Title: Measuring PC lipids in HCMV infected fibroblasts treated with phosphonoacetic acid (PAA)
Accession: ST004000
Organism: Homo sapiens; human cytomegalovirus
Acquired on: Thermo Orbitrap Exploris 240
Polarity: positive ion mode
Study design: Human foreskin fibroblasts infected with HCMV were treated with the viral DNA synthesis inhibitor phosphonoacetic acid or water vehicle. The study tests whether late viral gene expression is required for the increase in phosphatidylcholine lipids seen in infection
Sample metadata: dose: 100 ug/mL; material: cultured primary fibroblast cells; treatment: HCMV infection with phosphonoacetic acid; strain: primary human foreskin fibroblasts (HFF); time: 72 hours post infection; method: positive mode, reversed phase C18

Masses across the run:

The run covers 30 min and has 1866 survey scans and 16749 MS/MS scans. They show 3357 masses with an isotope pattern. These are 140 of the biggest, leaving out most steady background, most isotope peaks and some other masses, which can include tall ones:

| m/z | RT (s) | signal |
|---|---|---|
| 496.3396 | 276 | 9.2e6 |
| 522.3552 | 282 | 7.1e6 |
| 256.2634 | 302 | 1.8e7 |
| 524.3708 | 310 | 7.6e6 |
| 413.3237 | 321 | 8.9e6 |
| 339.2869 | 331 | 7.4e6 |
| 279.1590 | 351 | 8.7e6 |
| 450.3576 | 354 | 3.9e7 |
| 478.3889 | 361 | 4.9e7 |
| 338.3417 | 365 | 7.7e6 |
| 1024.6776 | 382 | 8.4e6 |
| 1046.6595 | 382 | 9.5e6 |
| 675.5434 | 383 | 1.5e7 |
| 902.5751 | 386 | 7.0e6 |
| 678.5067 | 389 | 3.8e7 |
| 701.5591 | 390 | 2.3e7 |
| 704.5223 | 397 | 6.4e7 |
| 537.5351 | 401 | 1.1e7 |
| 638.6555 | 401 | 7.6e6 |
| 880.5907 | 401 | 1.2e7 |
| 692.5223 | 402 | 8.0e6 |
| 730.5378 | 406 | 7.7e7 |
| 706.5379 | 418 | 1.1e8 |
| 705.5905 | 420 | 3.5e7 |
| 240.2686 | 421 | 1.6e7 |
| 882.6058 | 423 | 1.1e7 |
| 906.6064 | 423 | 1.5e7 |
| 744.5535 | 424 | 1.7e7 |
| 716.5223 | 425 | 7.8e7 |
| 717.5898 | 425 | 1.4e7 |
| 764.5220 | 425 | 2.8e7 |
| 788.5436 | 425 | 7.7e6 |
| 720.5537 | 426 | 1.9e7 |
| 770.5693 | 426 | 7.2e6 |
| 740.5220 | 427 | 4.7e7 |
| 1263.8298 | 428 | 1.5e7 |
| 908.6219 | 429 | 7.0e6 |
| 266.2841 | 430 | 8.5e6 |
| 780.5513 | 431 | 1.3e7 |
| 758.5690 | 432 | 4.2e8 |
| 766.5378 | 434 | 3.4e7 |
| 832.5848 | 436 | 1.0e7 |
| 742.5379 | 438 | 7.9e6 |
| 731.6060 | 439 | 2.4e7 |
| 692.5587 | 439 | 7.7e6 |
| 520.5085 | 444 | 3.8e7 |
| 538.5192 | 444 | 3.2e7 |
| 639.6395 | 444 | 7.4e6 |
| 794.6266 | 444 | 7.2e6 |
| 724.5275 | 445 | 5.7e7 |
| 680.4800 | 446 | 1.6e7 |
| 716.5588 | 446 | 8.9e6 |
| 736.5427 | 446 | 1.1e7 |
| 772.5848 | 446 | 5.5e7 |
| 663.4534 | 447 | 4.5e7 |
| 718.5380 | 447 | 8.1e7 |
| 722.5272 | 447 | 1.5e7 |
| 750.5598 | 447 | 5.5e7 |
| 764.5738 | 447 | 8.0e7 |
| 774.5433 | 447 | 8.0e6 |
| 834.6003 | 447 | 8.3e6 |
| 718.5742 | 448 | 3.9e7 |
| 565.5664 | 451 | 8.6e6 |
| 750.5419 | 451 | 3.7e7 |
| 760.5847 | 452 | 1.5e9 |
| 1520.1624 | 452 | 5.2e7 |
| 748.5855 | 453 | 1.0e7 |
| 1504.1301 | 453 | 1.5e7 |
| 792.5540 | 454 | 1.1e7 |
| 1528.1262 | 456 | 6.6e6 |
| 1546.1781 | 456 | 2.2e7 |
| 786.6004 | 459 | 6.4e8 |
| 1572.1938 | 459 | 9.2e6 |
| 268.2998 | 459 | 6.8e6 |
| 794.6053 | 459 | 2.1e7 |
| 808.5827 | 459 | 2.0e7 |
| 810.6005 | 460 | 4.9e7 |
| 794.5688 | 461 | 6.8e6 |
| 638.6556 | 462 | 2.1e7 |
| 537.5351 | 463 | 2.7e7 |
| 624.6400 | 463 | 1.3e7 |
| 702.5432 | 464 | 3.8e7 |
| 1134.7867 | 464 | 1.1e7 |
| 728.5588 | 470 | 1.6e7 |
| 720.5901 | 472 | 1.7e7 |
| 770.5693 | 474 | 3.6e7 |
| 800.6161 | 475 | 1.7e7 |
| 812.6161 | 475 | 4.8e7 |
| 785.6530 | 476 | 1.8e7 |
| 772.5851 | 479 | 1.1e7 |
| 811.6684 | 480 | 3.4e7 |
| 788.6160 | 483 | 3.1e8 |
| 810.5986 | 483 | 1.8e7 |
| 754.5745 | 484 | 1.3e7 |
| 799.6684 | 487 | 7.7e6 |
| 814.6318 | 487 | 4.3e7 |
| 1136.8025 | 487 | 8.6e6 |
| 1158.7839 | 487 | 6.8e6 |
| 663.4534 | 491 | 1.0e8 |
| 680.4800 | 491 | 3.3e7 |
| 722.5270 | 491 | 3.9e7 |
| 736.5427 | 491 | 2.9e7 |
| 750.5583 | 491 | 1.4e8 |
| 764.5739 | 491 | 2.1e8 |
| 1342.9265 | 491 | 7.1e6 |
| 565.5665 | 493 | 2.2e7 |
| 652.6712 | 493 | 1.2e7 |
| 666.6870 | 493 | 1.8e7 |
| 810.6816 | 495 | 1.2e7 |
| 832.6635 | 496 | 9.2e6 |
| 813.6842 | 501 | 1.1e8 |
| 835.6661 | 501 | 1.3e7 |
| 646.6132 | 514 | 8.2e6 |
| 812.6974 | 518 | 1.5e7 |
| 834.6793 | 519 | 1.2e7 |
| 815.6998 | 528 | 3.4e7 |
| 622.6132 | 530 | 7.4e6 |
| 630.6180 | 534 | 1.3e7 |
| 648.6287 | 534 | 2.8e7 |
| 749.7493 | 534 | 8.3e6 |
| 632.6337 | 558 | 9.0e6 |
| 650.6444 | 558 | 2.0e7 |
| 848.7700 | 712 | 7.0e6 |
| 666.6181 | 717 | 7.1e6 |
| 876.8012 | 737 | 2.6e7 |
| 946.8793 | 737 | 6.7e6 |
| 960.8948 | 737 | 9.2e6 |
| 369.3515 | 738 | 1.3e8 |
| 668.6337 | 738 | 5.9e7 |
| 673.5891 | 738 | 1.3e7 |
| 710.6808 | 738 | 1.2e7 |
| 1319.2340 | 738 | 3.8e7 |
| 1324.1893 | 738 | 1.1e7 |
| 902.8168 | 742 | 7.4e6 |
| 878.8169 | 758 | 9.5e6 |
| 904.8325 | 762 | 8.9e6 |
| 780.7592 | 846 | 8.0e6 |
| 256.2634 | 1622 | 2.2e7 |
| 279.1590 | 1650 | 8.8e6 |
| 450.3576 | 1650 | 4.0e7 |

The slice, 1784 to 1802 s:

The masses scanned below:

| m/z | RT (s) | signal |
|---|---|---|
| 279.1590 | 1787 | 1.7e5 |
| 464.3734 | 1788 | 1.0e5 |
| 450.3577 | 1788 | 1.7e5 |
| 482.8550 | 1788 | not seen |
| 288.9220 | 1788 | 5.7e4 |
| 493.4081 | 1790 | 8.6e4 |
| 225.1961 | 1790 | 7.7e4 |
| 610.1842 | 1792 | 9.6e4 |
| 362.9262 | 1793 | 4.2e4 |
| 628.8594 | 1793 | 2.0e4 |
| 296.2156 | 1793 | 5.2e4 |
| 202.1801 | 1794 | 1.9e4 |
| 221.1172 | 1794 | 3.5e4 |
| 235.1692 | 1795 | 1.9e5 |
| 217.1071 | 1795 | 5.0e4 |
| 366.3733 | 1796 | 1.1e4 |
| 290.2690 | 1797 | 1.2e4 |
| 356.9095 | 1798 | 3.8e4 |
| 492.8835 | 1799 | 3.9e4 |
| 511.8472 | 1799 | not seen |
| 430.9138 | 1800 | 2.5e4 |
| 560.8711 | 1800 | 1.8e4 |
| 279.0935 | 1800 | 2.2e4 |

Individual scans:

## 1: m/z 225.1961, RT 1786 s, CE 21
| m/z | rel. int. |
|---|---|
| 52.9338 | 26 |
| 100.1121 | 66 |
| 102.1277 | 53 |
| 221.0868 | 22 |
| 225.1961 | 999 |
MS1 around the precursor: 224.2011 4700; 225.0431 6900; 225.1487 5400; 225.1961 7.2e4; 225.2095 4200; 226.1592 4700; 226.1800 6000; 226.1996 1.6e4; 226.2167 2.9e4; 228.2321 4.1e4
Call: Ion C13H25N2O+, likely [M+H]+ of C13H24N2O; structure open.
Peak formulas, by exact mass: 100.1121 C6H14N+ | 102.1277 C6H16N+ | 225.1961 C13H25N2O+ (precursor)
Possible structures for C13H24N2O [M+H]+ (probability): Dicyclohexylurea, O=C(NC1CCCCC1)NC1CCCCC1: 0.36 | something else: 0.64

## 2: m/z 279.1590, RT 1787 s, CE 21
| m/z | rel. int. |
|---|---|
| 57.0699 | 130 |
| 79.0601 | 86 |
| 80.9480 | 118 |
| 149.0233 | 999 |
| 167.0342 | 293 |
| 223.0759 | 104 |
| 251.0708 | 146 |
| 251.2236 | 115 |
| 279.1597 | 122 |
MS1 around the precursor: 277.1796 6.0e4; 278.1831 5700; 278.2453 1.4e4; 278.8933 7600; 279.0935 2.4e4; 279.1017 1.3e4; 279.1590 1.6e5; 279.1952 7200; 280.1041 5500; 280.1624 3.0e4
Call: [M+H]+ of C16H22O4; best candidate, uncertain: MEHP, CCCCC(CC)COC(=O)c1ccccc1C(=O)O.
Peak formulas, by exact mass: 57.0699 C4H9+ | 149.0233 C8H5O3+ | 167.0342 C8H7O4+ | 279.1597 C16H23O4+ (precursor)
Possible structures for C16H22O4 [M+H]+ (probability): MEHP, CCCCC(CC)COC(=O)c1ccccc1C(=O)O: 0.64 | Octyl hydrogen phthalate, CCCCCCCCOC(=O)c1ccccc1C(=O)O: 0.04 | something else: 0.32

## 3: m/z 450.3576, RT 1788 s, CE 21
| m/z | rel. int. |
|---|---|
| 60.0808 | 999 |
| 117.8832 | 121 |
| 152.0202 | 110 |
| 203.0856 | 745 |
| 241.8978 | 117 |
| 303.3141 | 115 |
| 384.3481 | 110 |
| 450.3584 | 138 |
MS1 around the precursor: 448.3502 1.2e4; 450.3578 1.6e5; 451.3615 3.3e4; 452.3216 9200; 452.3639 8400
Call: Tentative composition C27H48NO4+. This scan alone may not settle the call.

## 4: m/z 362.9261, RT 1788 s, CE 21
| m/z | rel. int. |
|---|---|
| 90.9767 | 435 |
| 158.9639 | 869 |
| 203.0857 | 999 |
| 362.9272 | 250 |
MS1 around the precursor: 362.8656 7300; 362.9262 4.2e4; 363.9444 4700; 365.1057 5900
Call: Reads as salt cluster ion.

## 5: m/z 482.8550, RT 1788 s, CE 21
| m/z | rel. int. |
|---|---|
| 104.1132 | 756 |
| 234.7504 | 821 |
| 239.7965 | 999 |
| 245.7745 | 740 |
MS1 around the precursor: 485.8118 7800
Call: Reads as inorganic or metal-containing ion.

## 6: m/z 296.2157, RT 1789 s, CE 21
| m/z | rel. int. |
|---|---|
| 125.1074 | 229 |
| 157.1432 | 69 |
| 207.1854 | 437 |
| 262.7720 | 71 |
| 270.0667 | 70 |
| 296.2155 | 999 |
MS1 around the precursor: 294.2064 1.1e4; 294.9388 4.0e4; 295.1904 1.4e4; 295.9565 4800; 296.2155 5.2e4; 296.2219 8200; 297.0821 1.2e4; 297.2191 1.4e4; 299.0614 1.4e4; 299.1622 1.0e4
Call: Ranked ion formulas (unconfirmed): C16H30N3S+ 0.39.

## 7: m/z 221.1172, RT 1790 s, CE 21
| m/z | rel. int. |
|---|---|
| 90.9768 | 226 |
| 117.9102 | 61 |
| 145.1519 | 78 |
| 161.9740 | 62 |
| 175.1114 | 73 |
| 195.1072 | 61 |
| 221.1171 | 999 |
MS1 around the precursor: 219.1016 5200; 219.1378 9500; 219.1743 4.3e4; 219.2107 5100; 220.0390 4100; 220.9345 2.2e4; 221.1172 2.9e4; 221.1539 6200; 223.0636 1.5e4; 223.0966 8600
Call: Tentative composition C13H17O3+. This scan alone may not settle the call.

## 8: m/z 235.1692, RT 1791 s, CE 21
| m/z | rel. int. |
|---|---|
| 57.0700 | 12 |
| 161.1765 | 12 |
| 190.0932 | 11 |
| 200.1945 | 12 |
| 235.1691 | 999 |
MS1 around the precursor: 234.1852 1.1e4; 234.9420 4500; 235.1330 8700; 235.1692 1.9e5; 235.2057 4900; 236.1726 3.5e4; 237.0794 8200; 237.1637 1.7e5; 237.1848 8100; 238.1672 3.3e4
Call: Ion formula C15H23O2+; adduct and structure open. This scan alone may not settle the call.

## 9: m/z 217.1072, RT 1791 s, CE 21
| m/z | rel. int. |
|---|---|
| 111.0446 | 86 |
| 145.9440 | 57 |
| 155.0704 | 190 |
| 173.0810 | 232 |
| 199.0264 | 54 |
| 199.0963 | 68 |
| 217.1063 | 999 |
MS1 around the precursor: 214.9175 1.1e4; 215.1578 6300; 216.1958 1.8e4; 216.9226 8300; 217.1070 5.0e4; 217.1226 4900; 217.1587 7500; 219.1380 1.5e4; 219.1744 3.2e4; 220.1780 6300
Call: Tentative composition C10H17O5+. This spectrum alone may not be enough to confirm it.
Peak formulas, by exact mass: 111.0446 C6H7O2+ | 155.0704 C8H11O3+ (C2H6O2 lost) | 173.0810 C8H13O4+ (C2H4O lost) | 199.0963 C10H15O4+ (H2O lost) | 217.1063 C10H17O5+ (precursor)
Possible structures (probability): bis(2-hydroxyethyl) hexanedioate, O=C(CCCCC(=O)OCCO)OCCO as [M+H-H2O]+: 0.10 | Lactone G (AA-DEG), O=C1CCCCC(=O)OCCOCCO1 as [M+H]+: 0.10 | 6-[2-(2-hydroxyethoxy)ethoxy]-6-oxohexanoic acid, O=C(O)CCCCC(=O)OCCOCCO as [M+H-H2O]+: 0.07 | something else: 0.73

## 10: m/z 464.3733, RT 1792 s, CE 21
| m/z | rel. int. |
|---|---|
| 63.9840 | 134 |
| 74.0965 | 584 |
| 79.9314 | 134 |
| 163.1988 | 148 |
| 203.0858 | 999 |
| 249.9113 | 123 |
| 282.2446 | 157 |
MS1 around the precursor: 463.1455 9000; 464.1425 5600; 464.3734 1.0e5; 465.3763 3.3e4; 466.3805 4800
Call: Tentative composition C28H50NO4+.

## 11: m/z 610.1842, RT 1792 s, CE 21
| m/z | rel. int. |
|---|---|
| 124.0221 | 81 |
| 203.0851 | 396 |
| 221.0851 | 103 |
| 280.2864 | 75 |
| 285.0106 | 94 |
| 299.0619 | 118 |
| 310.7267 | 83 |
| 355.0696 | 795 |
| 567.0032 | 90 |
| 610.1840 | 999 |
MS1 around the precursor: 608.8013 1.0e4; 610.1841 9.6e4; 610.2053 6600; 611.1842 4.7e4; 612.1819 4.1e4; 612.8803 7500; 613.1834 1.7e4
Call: Reads as siloxane background ion.

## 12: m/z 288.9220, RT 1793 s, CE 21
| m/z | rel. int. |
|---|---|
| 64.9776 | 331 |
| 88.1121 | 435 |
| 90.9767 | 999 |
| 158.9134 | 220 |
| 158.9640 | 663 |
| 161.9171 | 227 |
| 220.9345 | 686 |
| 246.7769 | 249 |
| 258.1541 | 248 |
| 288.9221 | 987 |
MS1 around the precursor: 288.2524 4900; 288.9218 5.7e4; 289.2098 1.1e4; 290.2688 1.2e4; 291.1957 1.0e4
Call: Reads as inorganic or metal-containing ion.

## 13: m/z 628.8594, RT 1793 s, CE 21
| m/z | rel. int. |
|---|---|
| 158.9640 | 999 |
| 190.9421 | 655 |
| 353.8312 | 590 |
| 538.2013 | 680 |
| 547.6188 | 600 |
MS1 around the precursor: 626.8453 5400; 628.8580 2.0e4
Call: Reads as inorganic or metal-containing ion.

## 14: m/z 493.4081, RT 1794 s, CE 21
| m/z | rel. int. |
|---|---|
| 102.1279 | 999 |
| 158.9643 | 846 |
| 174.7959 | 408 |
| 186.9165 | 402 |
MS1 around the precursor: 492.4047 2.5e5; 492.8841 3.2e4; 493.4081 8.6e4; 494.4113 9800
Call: Tentative composition C30H54NO4+. The selected precursor is its M+1 isotope peak.

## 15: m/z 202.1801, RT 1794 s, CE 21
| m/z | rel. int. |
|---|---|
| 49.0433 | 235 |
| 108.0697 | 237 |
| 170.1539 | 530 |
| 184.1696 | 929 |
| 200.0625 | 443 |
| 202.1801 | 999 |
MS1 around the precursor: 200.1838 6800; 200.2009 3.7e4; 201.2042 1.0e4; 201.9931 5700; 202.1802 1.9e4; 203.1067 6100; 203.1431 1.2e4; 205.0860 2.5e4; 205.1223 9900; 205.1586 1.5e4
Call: Ion C11H24NO2+, likely [M+H]+ of C11H23NO2; structure open.
Peak formulas, by exact mass: 170.1539 C10H20NO+ (CH4O lost) | 184.1696 C11H22NO+ (H2O lost) | 202.1801 C11H24NO2+ (precursor)
Possible structures for C11H23NO2 [M+H]+ (probability): 11-aminoundecanoicacid, NCCCCCCCCCCC(=O)O: 0.30 | something else: 0.70

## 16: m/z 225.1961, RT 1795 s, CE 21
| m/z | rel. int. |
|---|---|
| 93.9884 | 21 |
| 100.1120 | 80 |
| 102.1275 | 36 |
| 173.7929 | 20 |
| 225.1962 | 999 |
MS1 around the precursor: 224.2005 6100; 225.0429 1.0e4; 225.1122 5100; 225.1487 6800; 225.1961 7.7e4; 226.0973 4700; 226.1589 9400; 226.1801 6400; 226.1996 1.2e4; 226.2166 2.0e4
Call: Ion C13H25N2O+, likely [M+H]+ of C13H24N2O; structure open.
Peak formulas, by exact mass: 100.1120 C6H14N+ | 102.1275 C6H16N+ | 225.1962 C13H25N2O+ (precursor)
Possible structures for C13H24N2O [M+H]+ (probability): Dicyclohexylurea, O=C(NC1CCCCC1)NC1CCCCC1: 0.36 | something else: 0.64

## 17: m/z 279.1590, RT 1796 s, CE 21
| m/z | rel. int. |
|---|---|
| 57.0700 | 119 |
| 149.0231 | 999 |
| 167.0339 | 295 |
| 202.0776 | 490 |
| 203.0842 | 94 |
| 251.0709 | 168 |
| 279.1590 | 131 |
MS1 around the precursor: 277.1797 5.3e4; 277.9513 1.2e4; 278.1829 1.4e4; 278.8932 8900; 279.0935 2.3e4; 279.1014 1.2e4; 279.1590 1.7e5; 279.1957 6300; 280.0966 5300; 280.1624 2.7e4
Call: [M+H]+ of C16H22O4; best candidate, uncertain: MEHP, CCCCC(CC)COC(=O)c1ccccc1C(=O)O.
Peak formulas, by exact mass: 57.0700 C4H9+ | 149.0231 C8H5O3+ | 167.0339 C8H7O4+ | 279.1590 C16H23O4+ (precursor)
Possible structures for C16H22O4 [M+H]+ (probability): MEHP, CCCCC(CC)COC(=O)c1ccccc1C(=O)O: 0.63 | Octyl hydrogen phthalate, CCCCCCCCOC(=O)c1ccccc1C(=O)O: 0.04 | something else: 0.33

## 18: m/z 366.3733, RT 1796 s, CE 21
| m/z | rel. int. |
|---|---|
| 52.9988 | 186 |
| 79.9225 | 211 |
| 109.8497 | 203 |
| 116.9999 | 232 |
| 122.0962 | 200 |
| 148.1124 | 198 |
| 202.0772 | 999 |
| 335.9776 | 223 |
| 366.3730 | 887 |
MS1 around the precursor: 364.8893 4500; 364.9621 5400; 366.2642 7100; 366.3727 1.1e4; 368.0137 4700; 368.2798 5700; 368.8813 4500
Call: Not annotated.

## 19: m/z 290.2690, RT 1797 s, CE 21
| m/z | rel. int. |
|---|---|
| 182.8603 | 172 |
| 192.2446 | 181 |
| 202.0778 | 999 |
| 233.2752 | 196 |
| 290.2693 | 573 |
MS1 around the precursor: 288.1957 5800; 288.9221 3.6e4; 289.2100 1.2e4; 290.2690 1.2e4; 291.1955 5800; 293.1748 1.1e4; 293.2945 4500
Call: Tentative composition C16H36NO3+. Some main peaks are unassigned, so the spectrum may be mixed.

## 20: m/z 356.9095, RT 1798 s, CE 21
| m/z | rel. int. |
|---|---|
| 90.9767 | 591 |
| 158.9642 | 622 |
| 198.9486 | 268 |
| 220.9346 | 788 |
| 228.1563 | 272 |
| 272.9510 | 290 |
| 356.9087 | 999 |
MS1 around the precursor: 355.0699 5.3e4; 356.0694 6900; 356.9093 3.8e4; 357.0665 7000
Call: Reads as inorganic or metal-containing ion.

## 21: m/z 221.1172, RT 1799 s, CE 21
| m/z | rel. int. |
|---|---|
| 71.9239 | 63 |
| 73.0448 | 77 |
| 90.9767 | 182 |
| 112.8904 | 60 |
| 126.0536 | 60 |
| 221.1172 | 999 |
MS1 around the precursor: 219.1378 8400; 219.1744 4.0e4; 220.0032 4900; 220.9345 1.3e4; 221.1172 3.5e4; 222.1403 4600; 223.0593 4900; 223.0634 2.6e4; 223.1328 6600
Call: Tentative composition C13H17O3+. This scan alone may not settle the call.

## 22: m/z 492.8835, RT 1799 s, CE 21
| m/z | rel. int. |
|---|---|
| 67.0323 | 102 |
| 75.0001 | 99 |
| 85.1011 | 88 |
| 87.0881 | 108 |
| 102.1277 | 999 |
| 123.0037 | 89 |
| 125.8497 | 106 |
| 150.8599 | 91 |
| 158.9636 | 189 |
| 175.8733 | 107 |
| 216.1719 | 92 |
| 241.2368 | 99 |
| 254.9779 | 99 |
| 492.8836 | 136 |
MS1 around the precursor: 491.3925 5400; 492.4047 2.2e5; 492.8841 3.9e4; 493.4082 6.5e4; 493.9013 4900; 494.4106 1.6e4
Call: No confident match or formula. The spectrum may be mixed.

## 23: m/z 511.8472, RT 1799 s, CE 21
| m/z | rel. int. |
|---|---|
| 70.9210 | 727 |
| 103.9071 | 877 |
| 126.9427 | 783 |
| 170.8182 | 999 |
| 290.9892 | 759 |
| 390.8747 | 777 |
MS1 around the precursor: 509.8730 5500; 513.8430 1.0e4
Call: Reads as inorganic or metal-containing ion.

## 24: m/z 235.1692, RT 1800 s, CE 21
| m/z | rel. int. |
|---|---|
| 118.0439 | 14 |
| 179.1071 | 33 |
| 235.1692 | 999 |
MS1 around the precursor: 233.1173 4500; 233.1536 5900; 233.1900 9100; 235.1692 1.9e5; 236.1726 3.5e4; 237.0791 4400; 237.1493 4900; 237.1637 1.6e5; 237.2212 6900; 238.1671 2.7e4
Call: Ion formula C15H23O2+; adduct and structure open. This scan alone may not settle the call.
Peak formulas, by exact mass: 179.1071 C11H15O2+ (C4H8 lost) | 235.1692 C15H23O2+ (precursor)

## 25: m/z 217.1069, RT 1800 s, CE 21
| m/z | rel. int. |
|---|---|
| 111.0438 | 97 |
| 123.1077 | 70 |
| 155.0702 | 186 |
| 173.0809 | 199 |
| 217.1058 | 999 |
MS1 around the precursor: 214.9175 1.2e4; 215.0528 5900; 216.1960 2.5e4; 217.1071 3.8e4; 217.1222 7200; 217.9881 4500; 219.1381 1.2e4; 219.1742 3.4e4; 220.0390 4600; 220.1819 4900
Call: Tentative composition C10H17O5+.
Peak formulas, by exact mass: 111.0438 C6H7O2+ | 155.0702 C8H11O3+ (C2H6O2 lost) | 173.0809 C8H13O4+ (C2H4O lost) | 217.1058 C10H17O5+ (precursor)
Possible structures for C10H16O5 [M+H]+ (probability): Lactone G (AA-DEG), O=C1CCCCC(=O)OCCOCCO1: 0.14 | something else: 0.86

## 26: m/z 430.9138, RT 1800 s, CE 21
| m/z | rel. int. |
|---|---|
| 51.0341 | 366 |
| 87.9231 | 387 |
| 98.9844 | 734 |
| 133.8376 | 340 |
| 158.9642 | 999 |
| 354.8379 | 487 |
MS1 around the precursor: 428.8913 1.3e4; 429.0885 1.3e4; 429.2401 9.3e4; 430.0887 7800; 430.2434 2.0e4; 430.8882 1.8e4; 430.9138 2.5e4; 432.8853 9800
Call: Reads as salt cluster ion. The spectrum may be mixed.

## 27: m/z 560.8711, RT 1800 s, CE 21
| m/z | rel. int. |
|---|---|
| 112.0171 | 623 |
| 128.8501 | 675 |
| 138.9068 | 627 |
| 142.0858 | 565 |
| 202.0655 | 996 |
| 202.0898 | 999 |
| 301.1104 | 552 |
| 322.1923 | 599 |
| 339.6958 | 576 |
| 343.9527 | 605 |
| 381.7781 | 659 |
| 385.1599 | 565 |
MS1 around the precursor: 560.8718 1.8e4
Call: Tentative composition C20H11BrKO8S2+. This scan alone may not settle the call. Some main peaks are unassigned, so the spectrum may be mixed.

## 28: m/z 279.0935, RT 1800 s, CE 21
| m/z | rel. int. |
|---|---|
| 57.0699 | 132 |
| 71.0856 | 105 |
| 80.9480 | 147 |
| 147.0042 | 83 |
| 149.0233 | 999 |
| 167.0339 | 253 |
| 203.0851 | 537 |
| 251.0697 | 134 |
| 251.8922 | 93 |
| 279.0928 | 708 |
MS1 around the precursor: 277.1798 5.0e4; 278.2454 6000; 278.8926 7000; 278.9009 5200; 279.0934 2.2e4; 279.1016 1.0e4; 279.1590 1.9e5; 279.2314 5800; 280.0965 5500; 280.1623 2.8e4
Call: Tentative composition C18H16OP+. This spectrum alone may not be enough to confirm it. The spectrum may be mixed.

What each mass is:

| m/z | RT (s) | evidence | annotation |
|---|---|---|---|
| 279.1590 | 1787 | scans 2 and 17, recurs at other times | tentatively MEHP, C16H22O4 [M+H]+, usually a lab contaminant (perhaps background, or a peak's tail) |
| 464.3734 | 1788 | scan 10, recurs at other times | tentatively C28H50NO4+ (perhaps background, or a peak's tail) |
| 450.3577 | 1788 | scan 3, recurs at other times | tentatively C27H48NO4+ (perhaps background, or a peak's tail) |
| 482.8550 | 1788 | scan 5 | probably an inorganic or metal-containing ion (not in the survey scan, so doubtful) |
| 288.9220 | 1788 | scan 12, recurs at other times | probably an inorganic or metal-containing ion (perhaps background, or a peak's tail) |
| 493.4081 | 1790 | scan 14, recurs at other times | perhaps an isotope peak of C30H54NO4+ (perhaps background, or a peak's tail) |
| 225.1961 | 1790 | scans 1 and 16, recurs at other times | probably C13H24N2O [M+H]+ (perhaps background, or a peak's tail) |
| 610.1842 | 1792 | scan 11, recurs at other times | probably a siloxane background ion (perhaps background, or a peak's tail) |
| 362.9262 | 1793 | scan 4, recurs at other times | probably a salt cluster ion (perhaps background, or a peak's tail) |
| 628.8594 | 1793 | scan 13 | probably an inorganic or metal-containing ion |
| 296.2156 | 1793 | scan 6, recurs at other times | not assigned (perhaps background, or a peak's tail) |
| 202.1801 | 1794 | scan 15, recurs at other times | probably C11H23NO2 [M+H]+ (perhaps background, or a peak's tail) |
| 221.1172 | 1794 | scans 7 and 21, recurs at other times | tentatively C13H17O3+ (perhaps background, or a peak's tail) |
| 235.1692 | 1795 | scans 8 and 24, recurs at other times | probably C15H23O2+ (perhaps background, or a peak's tail) |
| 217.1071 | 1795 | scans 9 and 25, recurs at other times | tentatively C10H17O5+ (perhaps background, or a peak's tail) |
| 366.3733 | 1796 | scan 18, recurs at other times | not assigned (perhaps background, or a peak's tail) |
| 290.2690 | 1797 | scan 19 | tentatively C16H36NO3+ (the spectrum may be mixed) |
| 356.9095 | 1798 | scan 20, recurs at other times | probably an inorganic or metal-containing ion (perhaps background, or a peak's tail) |
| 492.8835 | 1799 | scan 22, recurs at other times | not assigned (perhaps background, or a peak's tail) |
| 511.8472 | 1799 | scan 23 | probably an inorganic or metal-containing ion (not in the survey scan, so doubtful) |
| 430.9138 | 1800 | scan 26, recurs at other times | probably a salt cluster ion (perhaps background, or a peak's tail) |
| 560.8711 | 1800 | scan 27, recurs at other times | tentatively C20H11BrKO8S2+ (the spectrum may be mixed) (perhaps background, or a peak's tail) |
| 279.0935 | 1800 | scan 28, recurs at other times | tentatively C18H16OP+ (the spectrum may be mixed) (perhaps background, or a peak's tail) |